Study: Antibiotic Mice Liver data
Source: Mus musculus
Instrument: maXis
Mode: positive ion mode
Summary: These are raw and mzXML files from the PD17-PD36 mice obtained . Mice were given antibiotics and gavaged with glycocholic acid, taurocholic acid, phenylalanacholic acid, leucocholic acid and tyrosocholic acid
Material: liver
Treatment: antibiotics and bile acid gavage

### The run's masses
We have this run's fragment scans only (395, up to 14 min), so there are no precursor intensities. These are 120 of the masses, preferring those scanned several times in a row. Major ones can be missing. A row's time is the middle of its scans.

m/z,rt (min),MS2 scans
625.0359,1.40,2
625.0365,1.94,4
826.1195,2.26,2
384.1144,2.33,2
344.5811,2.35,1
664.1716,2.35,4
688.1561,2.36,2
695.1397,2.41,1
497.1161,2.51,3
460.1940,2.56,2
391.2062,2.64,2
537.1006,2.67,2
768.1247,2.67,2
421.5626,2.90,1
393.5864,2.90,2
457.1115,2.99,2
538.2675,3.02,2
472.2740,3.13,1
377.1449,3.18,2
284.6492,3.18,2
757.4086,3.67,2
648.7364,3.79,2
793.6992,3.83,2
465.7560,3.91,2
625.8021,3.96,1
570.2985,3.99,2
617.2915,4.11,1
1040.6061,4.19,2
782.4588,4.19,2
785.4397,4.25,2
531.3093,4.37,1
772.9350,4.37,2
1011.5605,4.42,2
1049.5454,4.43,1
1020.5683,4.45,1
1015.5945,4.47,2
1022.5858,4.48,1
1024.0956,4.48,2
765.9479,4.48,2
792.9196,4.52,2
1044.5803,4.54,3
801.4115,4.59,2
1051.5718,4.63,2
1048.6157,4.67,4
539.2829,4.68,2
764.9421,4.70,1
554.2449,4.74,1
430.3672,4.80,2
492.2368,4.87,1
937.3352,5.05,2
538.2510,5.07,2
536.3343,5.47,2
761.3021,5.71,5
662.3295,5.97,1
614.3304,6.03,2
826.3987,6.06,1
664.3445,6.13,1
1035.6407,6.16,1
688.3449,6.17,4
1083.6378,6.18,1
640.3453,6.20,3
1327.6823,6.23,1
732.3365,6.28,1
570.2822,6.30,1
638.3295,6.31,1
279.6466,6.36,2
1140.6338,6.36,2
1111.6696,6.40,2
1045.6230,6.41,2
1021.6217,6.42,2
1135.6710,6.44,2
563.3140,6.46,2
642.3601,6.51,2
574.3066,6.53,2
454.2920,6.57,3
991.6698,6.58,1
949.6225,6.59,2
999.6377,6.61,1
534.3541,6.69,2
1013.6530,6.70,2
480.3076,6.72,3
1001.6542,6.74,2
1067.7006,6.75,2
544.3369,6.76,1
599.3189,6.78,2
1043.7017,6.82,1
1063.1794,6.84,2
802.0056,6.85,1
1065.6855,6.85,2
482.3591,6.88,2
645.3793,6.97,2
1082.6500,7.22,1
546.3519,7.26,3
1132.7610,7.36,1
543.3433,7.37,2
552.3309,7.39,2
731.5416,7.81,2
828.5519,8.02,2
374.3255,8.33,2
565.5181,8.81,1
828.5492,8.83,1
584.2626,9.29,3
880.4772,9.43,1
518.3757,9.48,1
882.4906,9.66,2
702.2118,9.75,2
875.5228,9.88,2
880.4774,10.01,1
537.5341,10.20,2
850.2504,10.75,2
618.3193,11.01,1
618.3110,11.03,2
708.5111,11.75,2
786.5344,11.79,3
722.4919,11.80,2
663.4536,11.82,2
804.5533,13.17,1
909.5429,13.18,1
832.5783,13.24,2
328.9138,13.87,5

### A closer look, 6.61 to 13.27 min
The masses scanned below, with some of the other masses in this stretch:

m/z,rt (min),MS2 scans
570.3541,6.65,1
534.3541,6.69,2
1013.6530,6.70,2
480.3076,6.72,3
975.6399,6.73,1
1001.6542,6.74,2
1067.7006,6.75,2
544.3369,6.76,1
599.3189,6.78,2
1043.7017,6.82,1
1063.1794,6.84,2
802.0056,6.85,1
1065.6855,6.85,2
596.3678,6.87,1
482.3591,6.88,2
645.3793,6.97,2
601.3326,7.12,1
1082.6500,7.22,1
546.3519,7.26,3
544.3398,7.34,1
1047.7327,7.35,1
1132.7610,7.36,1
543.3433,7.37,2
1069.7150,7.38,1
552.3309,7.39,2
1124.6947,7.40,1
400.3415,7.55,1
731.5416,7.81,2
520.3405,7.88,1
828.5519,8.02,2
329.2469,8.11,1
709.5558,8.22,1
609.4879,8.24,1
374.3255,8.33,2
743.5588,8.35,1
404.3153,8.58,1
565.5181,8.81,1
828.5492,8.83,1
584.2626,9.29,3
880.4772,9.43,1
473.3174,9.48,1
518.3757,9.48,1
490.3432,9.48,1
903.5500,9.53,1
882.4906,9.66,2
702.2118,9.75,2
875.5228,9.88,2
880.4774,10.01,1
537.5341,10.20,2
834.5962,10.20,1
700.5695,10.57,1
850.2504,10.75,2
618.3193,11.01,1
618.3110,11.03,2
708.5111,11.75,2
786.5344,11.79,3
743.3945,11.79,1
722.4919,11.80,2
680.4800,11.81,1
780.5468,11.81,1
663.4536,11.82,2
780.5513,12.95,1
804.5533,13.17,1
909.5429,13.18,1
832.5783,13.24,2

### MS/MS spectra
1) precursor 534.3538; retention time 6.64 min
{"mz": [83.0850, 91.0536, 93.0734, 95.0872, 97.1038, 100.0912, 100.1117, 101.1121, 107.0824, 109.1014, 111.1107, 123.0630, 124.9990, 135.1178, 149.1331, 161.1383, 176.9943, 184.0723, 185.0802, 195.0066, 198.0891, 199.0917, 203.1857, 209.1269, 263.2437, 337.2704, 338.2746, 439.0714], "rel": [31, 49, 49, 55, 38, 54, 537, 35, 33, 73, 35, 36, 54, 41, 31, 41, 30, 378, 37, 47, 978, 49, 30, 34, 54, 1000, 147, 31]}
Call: Small ions: 109.1014 C8H13+, 100.1117 C6H14N+.

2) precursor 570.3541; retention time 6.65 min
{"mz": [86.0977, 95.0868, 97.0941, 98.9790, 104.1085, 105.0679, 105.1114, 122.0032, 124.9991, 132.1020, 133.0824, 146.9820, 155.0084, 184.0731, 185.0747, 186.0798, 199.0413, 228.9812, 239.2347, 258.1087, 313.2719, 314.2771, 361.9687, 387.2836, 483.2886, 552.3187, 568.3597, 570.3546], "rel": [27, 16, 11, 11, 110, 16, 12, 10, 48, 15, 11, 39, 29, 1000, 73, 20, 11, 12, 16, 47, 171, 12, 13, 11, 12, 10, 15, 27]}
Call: Likely formula C30H52NO7P ([M+H]+, ion C30H53NO7P+). Class: Glycerophospholipids.
Assigned peaks: 124.9991: C2H6O4P+ | 184.0731: C5H15NO4P+ | 258.1087: C8H21NO6P+ | 313.2719: C19H37O3+ | 570.3546: C30H53NO7P+ (precursor)

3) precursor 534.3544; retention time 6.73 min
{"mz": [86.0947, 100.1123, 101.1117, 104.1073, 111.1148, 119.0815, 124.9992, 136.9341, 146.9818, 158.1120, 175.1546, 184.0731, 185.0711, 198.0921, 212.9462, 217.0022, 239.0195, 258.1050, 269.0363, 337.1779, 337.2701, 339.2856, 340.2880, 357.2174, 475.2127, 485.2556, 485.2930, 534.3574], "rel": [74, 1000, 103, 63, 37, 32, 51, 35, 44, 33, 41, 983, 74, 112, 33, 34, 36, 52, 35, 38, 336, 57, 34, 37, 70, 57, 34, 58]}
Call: Small ions: 104.1073 C5H14NO+, 100.1123 C6H14N+.

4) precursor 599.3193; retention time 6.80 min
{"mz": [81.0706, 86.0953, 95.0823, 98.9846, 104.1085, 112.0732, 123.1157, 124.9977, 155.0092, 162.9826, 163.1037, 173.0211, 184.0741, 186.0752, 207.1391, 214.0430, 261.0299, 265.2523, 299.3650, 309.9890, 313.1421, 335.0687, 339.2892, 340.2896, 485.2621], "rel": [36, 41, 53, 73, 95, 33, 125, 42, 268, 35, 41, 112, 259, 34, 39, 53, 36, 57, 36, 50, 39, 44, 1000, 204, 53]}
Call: Likely the lipid LPI 18:1 (C27H51O12P, [M+H]+). A better scan would help confirm this.
Assigned peaks: 98.9846: H4O4P+ | 123.1157: C9H15+ | 155.0092: C3H8O5P+ | 173.0211: C3H10O6P+ | 265.2523: C18H33O+ | 339.2892: C21H39O3+

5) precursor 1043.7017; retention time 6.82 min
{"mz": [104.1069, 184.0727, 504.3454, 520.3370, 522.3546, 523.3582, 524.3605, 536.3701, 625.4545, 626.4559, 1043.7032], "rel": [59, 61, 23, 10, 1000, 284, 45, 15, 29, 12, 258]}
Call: The ion is C52H105N2O14P2+. Much of the strong signal is not assigned to this ion.

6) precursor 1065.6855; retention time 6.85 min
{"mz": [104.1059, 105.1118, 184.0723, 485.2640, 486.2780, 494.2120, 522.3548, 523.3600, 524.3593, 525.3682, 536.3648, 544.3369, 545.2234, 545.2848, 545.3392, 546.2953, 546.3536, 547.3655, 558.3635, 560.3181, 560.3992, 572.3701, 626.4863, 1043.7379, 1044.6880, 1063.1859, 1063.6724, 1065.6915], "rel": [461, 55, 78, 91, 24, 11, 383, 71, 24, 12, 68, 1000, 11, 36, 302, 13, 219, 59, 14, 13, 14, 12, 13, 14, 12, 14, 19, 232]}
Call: The ion is C52H104N2NaO14P2+. Much of the strong signal is not assigned to this ion.

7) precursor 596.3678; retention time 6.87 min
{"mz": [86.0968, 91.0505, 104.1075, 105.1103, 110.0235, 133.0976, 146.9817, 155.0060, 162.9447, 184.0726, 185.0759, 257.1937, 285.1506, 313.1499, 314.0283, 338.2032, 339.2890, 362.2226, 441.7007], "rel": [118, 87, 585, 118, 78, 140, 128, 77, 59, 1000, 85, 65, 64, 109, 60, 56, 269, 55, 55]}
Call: Tentatively the lipid LPC 24:6 (C32H54NO7P, [M+H]+).
Assigned peaks: 86.0968: C5H12N+ | 104.1075: C5H14NO+ | 110.0235: C5H4NO2+ | 184.0726: C5H15NO4P+ | 339.2890: C21H39O3+

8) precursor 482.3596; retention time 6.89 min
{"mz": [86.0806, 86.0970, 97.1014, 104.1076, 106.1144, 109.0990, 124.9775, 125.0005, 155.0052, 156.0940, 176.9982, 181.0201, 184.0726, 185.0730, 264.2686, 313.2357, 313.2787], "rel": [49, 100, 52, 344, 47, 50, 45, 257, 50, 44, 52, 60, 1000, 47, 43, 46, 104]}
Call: Likely the lipid LPC O-16:0 (C24H52NO6P, [M+H]+). A better scan would help confirm this.
Assigned peaks: 86.0970: C5H12N+ | 97.1014: C7H13+ | 104.1076: C5H14NO+ | 184.0726: C5H15NO4P+ | 264.2686: C18H34N+

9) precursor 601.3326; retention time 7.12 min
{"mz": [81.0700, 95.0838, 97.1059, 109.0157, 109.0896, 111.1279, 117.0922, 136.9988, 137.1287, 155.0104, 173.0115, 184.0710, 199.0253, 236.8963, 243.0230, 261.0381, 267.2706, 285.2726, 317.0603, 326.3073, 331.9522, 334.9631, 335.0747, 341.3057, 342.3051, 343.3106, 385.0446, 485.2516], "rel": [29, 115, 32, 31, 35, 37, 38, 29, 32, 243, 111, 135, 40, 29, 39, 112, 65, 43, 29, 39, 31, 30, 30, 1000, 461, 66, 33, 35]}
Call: The ion is C27H54O12P+.

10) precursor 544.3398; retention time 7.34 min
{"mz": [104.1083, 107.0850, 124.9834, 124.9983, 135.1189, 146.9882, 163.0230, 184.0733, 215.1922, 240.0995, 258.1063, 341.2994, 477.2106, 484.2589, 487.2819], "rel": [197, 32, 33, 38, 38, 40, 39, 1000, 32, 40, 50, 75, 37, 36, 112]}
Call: Likely the lipid LPC 20:4 (C28H50NO7P, [M+H]+).
Assigned peaks: 184.0733: C5H15NO4P+ | 487.2819: C25H44O7P+

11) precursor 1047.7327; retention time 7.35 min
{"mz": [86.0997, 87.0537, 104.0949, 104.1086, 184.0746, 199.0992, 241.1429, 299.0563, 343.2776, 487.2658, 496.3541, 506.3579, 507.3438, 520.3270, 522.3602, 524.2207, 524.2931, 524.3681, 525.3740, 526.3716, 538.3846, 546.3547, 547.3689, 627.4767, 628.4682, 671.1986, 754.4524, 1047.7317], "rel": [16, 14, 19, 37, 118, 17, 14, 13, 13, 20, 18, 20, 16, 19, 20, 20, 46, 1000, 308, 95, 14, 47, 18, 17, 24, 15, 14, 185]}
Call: The ion is C52H109N2O14P2+. Much of the strong signal is not assigned to this ion.

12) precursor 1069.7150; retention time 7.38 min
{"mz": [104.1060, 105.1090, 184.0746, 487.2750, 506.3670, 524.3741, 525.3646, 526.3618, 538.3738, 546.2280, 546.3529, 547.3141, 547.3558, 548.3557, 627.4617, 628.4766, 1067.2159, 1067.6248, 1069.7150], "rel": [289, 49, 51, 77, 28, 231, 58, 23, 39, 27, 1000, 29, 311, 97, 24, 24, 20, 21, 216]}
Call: The ion is C52H108N2NaO14P2+. Much of the strong signal is not assigned to this ion.

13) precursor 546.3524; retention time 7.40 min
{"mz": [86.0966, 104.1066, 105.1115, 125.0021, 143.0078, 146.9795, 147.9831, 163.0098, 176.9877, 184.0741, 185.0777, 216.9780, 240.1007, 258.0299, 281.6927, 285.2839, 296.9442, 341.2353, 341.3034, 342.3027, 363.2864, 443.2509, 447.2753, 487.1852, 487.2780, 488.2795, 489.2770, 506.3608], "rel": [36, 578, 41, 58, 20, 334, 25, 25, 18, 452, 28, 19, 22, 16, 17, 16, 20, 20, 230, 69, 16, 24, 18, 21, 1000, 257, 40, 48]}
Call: Tentatively the lipid LPC 18:0 (C26H54NO7P, [M+Na]+).
Assigned peaks: 104.1066: C5H14NO+ | 341.3034: C21H41O3+ | 487.2780: C23H45NaO7P+ | 506.3608: C26H53NO6P+

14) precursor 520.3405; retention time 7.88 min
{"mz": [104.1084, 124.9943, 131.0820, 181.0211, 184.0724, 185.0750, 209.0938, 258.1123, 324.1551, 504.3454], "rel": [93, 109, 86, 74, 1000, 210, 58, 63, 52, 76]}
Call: Likely formula C26H50NO7P ([M+H]+, ion C26H51NO7P+). Class: Glycerophospholipids.
Assigned peaks: 184.0724: C5H15NO4P+ | 209.0938: C8H18O4P+ | 258.1123: C15H16NO3+ | 324.1551: C13H27NO6P+

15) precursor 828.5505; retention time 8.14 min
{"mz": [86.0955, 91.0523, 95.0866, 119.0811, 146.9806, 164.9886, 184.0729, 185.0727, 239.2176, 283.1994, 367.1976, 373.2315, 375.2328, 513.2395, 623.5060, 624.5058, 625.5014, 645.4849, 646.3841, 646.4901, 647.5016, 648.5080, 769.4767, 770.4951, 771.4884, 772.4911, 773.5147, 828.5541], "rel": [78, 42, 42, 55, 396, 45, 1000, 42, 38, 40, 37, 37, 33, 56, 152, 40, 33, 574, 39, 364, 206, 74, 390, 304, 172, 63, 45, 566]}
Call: Tentative composition C46H80NNaO8P+.
Assigned peaks: 86.0955: C5H12N+ | 146.9806: C2H5NaO4P+ | 646.4901: C37H70NNaO4P+ | 769.4767: C43H71NaO8P+ | 771.4884: C43H73NaO8P+ | 828.5541: C46H80NNaO8P+ (precursor)

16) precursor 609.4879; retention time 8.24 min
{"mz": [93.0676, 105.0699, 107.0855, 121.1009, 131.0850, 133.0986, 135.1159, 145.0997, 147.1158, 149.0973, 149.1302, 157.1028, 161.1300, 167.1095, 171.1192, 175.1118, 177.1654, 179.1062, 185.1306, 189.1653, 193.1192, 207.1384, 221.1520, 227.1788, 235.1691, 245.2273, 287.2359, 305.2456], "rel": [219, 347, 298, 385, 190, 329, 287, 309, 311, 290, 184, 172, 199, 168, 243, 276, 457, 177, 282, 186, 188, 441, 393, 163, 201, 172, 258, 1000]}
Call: Tentative composition C40H65O4+.
Assigned peaks: 105.0699: C8H9+ | 107.0855: C8H11+ | 121.1009: C9H13+ | 131.0850: C10H11+ | 135.1159: C10H15+ | 147.1158: C11H15+ | 175.1118: C12H15O+ | 179.1062: C11H15O2+ | 221.1520: C14H21O2+ | 227.1788: C17H23+ | 235.1691: C15H23O2+ | 287.2359: C20H31O+ | 305.2456: C20H33O2+

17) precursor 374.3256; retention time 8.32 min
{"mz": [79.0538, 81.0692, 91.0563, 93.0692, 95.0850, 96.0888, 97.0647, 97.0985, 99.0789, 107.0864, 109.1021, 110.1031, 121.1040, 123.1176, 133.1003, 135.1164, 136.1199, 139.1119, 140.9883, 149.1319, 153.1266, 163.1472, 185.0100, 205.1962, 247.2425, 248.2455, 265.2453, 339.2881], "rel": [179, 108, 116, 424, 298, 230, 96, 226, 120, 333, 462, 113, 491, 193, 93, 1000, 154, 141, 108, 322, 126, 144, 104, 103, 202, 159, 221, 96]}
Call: Likely the lipid MG 18:1 (C21H40O4, [M+NH4]+).

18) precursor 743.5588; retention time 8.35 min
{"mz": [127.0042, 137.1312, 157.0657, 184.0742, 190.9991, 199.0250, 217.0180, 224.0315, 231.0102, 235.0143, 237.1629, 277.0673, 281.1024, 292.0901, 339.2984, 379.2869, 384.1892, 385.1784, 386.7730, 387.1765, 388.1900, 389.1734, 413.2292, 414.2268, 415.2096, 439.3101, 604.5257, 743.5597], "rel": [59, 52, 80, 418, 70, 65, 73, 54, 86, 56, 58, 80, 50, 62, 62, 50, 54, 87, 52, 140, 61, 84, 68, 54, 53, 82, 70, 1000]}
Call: No annotation.

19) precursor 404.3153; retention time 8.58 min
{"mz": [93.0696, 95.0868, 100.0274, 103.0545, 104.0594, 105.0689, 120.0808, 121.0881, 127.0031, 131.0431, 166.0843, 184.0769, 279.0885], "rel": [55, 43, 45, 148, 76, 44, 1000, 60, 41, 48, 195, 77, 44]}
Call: [M+H]+ of C25H41NO3; probably Phe-C16:0, CCCCCCCCCCCCCCCC(=O)NC(Cc1ccccc1)C(=O)O or a near isomer.
Assigned peaks: 93.0696: C7H9+ | 103.0545: C8H7+ | 105.0689: C8H9+ | 120.0808: C8H10N+

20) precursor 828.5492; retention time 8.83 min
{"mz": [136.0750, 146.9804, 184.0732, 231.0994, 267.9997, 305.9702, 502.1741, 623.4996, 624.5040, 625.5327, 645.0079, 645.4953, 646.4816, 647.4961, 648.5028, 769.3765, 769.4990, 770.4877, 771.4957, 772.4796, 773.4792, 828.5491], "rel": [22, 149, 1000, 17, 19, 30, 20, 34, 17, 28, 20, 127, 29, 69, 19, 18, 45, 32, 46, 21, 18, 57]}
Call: Tentative composition C46H80NNaO8P+.
Assigned peaks: 146.9804: C2H5NaO4P+ | 645.4953: C38H71NaO4P+ | 647.4961: C34H73NaO7P+ | 828.5491: C46H80NNaO8P+ (precursor)

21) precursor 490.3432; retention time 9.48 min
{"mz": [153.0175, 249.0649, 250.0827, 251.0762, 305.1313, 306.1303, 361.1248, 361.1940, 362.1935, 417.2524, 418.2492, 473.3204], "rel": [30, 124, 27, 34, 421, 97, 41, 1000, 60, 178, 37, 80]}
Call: The ion is C29H49NO3P+. This ion alone may not settle the call.

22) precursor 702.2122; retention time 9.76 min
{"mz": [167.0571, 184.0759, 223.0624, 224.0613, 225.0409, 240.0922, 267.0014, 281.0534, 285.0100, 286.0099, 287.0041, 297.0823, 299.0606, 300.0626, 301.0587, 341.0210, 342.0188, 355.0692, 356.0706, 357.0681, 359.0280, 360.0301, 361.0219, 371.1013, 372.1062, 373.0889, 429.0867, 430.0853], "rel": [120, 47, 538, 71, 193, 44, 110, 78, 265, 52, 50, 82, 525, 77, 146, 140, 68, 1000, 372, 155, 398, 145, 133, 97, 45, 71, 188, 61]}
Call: Likely siloxane background ion.

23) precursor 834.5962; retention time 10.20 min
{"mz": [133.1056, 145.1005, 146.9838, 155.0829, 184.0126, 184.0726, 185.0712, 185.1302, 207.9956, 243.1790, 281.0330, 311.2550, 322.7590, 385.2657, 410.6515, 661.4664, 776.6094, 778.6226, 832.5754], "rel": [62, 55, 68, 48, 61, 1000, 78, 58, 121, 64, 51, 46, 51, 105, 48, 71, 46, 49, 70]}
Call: Likely formula C48H84NO8P ([M+H]+, ion C48H85NO8P+). Class: Glycerophospholipids. A better scan would help confirm this.
Assigned peaks: 145.1005: C11H13+ | 146.9838: C4H4O4P+ | 155.0829: C5H16O3P+ | 184.0726: C5H15NO4P+

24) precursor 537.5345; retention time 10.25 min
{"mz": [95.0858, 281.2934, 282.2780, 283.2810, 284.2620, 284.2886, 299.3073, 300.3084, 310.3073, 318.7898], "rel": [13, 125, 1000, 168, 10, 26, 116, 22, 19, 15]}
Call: Tentatively N-[2-(hexadecanoylamino)ethyl]hexadecanamide, CCCCCCCCCCCCCCCC(=O)NCCNC(=O)CCCCCCCCCCCCCCC or a related isomer (C34H68N2O2, [M+H]+). Class: Fatty Acyls.
Assigned peaks: 281.2934: C18H37N2+ | 282.2780: C18H36NO+

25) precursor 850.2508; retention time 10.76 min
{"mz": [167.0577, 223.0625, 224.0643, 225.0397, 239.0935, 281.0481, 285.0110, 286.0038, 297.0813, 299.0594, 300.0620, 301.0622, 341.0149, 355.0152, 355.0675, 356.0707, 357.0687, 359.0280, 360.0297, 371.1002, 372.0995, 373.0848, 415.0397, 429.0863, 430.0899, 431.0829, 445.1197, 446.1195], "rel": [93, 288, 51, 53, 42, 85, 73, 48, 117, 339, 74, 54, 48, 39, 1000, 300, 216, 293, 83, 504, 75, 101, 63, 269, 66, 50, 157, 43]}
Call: Likely siloxane background ion.

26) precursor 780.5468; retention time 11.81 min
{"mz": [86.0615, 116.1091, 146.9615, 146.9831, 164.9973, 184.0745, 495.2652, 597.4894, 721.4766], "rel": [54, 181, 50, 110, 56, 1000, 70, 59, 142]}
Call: Tentative composition C42H80NNaO8P+. Class: Glycerophospholipids.
Assigned peaks: 146.9831: C4H4O4P+ | 721.4766: C39H71NaO8P+

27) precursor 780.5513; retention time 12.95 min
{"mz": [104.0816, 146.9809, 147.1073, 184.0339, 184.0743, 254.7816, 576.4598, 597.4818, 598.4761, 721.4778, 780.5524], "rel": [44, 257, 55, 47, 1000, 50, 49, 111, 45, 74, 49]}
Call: Tentative composition C42H80NNaO8P+. Class: Glycerophospholipids.
Assigned peaks: 146.9809: C2H5NaO4P+ | 721.4778: C39H71NaO8P+ | 780.5524: C42H80NNaO8P+ (precursor)

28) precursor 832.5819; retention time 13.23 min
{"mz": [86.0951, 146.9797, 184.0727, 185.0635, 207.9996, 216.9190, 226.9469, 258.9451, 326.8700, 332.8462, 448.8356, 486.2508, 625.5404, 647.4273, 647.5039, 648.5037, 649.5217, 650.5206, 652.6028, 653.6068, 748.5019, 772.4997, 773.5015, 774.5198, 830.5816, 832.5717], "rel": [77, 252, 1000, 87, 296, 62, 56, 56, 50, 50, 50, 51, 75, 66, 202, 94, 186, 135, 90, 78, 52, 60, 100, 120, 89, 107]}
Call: Tentatively the lipid PC 40:7 (C48H82NO8P, [M+H]+).
Assigned peaks: 184.0727: C5H15NO4P+ | 207.9996: C5H7NO6P+ | 649.5217: C46H67NO+• | 652.6028: C44H78NO2+ | 774.5198: C45H75O8P+•

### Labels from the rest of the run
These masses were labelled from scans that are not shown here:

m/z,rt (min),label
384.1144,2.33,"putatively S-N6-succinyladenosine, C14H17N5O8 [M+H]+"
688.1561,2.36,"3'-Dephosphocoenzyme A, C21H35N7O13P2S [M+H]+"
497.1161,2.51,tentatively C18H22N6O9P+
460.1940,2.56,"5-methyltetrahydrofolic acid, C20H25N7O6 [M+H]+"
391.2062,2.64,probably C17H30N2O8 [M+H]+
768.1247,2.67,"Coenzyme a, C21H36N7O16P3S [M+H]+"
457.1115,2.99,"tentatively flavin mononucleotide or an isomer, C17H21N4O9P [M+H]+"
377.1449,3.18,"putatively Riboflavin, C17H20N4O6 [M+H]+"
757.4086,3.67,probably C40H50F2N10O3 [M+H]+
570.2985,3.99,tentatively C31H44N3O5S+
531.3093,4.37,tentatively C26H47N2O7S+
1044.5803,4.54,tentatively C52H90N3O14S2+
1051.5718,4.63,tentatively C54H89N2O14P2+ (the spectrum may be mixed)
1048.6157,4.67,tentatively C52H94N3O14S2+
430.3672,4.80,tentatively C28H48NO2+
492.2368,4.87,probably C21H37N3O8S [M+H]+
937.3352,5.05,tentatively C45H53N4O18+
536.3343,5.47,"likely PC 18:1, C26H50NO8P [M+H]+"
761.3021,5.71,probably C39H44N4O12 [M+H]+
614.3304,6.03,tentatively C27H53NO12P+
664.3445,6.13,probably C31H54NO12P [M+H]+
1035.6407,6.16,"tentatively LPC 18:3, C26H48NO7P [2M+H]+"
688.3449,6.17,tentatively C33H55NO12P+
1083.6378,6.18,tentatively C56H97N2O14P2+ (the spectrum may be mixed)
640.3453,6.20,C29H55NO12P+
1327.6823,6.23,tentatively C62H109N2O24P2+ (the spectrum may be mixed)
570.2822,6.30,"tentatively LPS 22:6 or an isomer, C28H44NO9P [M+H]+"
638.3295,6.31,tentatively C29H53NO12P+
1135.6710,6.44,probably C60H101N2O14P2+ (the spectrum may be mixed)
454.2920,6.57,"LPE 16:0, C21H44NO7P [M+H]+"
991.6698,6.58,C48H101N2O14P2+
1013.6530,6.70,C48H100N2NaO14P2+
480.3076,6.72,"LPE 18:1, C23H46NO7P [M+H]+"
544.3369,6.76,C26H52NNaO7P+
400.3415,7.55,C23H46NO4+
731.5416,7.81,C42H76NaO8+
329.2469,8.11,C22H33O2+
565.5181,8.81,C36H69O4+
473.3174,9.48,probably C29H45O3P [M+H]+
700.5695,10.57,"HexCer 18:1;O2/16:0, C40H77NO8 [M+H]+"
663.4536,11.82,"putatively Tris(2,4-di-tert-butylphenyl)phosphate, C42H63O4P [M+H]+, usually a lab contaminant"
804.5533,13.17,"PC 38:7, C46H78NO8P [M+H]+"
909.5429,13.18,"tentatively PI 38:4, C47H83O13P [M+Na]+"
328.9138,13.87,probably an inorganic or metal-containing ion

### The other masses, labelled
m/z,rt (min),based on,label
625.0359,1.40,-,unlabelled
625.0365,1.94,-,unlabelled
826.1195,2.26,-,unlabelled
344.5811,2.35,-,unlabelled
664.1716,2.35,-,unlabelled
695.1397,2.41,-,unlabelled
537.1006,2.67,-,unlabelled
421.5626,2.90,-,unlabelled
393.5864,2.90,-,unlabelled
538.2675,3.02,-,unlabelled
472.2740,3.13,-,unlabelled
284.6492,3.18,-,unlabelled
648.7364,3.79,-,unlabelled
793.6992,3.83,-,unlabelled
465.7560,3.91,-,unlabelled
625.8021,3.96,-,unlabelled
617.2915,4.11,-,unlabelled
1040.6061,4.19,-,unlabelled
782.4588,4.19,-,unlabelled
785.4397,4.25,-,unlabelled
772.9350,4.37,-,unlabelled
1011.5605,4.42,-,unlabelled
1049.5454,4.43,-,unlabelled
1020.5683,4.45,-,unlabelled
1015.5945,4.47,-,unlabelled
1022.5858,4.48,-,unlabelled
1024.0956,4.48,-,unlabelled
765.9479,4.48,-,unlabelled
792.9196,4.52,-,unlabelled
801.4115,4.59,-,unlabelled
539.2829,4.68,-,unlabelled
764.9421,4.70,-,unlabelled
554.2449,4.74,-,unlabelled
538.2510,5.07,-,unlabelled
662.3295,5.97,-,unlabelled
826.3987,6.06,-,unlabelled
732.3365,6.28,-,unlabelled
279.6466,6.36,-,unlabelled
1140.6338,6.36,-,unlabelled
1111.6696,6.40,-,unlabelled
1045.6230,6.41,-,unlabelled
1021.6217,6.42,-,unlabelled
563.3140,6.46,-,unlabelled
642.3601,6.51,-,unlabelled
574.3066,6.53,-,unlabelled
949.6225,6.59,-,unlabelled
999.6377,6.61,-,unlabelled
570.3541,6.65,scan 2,probably C30H52NO7P [M+H]+
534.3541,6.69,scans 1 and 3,unlabelled
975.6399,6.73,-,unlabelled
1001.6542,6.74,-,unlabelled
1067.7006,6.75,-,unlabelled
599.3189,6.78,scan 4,"likely LPI 18:1, C27H51O12P [M+H]+"
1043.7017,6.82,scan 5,probably C52H105N2O14P2+ (the spectrum may be mixed)
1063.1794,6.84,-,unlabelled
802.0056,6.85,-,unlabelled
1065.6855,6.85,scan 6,probably C52H104N2NaO14P2+ (the spectrum may be mixed)
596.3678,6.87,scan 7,"tentatively LPC 24:6, C32H54NO7P [M+H]+"
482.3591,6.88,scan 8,"likely LPC O-16:0, C24H52NO6P [M+H]+"
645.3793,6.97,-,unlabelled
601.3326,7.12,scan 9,probably C27H54O12P+
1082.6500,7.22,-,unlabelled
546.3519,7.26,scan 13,"tentatively LPC 18:0, C26H54NO7P [M+Na]+"
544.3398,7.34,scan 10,"likely LPC 20:4, C28H50NO7P [M+H]+"
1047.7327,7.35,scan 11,probably C52H109N2O14P2+ (the spectrum may be mixed)
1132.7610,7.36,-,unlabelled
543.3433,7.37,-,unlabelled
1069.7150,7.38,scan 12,probably C52H108N2NaO14P2+ (the spectrum may be mixed)
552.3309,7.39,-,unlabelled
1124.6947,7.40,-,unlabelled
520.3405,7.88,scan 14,probably C26H50NO7P [M+H]+
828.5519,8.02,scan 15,tentatively C46H80NNaO8P+
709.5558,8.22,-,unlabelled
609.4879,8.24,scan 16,tentatively C40H65O4+
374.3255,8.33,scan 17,"likely MG 18:1, C21H40O4 [M+NH4]+"
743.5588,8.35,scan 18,unlabelled
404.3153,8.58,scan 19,"likely Phe-C16:0 or an isomer, C25H41NO3 [M+H]+"
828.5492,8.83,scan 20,tentatively C46H80NNaO8P+
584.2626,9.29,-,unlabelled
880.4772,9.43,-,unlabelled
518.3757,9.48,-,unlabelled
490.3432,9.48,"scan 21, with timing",probably [M+NH4]+ of the molecule that gives 473.3174 (C29H45O3P)
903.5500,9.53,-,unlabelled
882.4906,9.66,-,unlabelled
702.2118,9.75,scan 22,probably a siloxane background ion
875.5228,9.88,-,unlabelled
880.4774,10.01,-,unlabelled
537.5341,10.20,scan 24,"tentatively N-[2-(hexadecanoylamino)ethyl]hexadecanamide or an isomer, C34H68N2O2 [M+H]+, usually a lab contaminant"
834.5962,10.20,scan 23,probably C48H84NO8P [M+H]+
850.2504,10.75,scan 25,probably a siloxane background ion
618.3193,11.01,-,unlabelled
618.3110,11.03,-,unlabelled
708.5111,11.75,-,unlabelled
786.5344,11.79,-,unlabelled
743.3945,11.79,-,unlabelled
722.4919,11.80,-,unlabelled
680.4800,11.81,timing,"probably [M+NH4]+ of the molecule that gives 663.4536 (putatively Tris(2,4-di-tert-butylphenyl)phosphate), usually a lab contaminant"
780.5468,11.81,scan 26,tentatively C42H80NNaO8P+
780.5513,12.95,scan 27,tentatively C42H80NNaO8P+
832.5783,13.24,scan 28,"tentatively PC 40:7, C48H82NO8P [M+H]+"

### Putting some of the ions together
- At 9.48 min, 2 masses probably come from one molecule, C29H45O3P: 473.3174 [M+H]+ and 490.3432 [M+NH4]+.
- At 11.82 min, 2 masses probably come from one molecule, putatively Tris(2,4-di-tert-butylphenyl)phosphate (C42H63O4P), usually a lab contaminant: 663.4536 [M+H]+ and 680.4800 [M+NH4]+.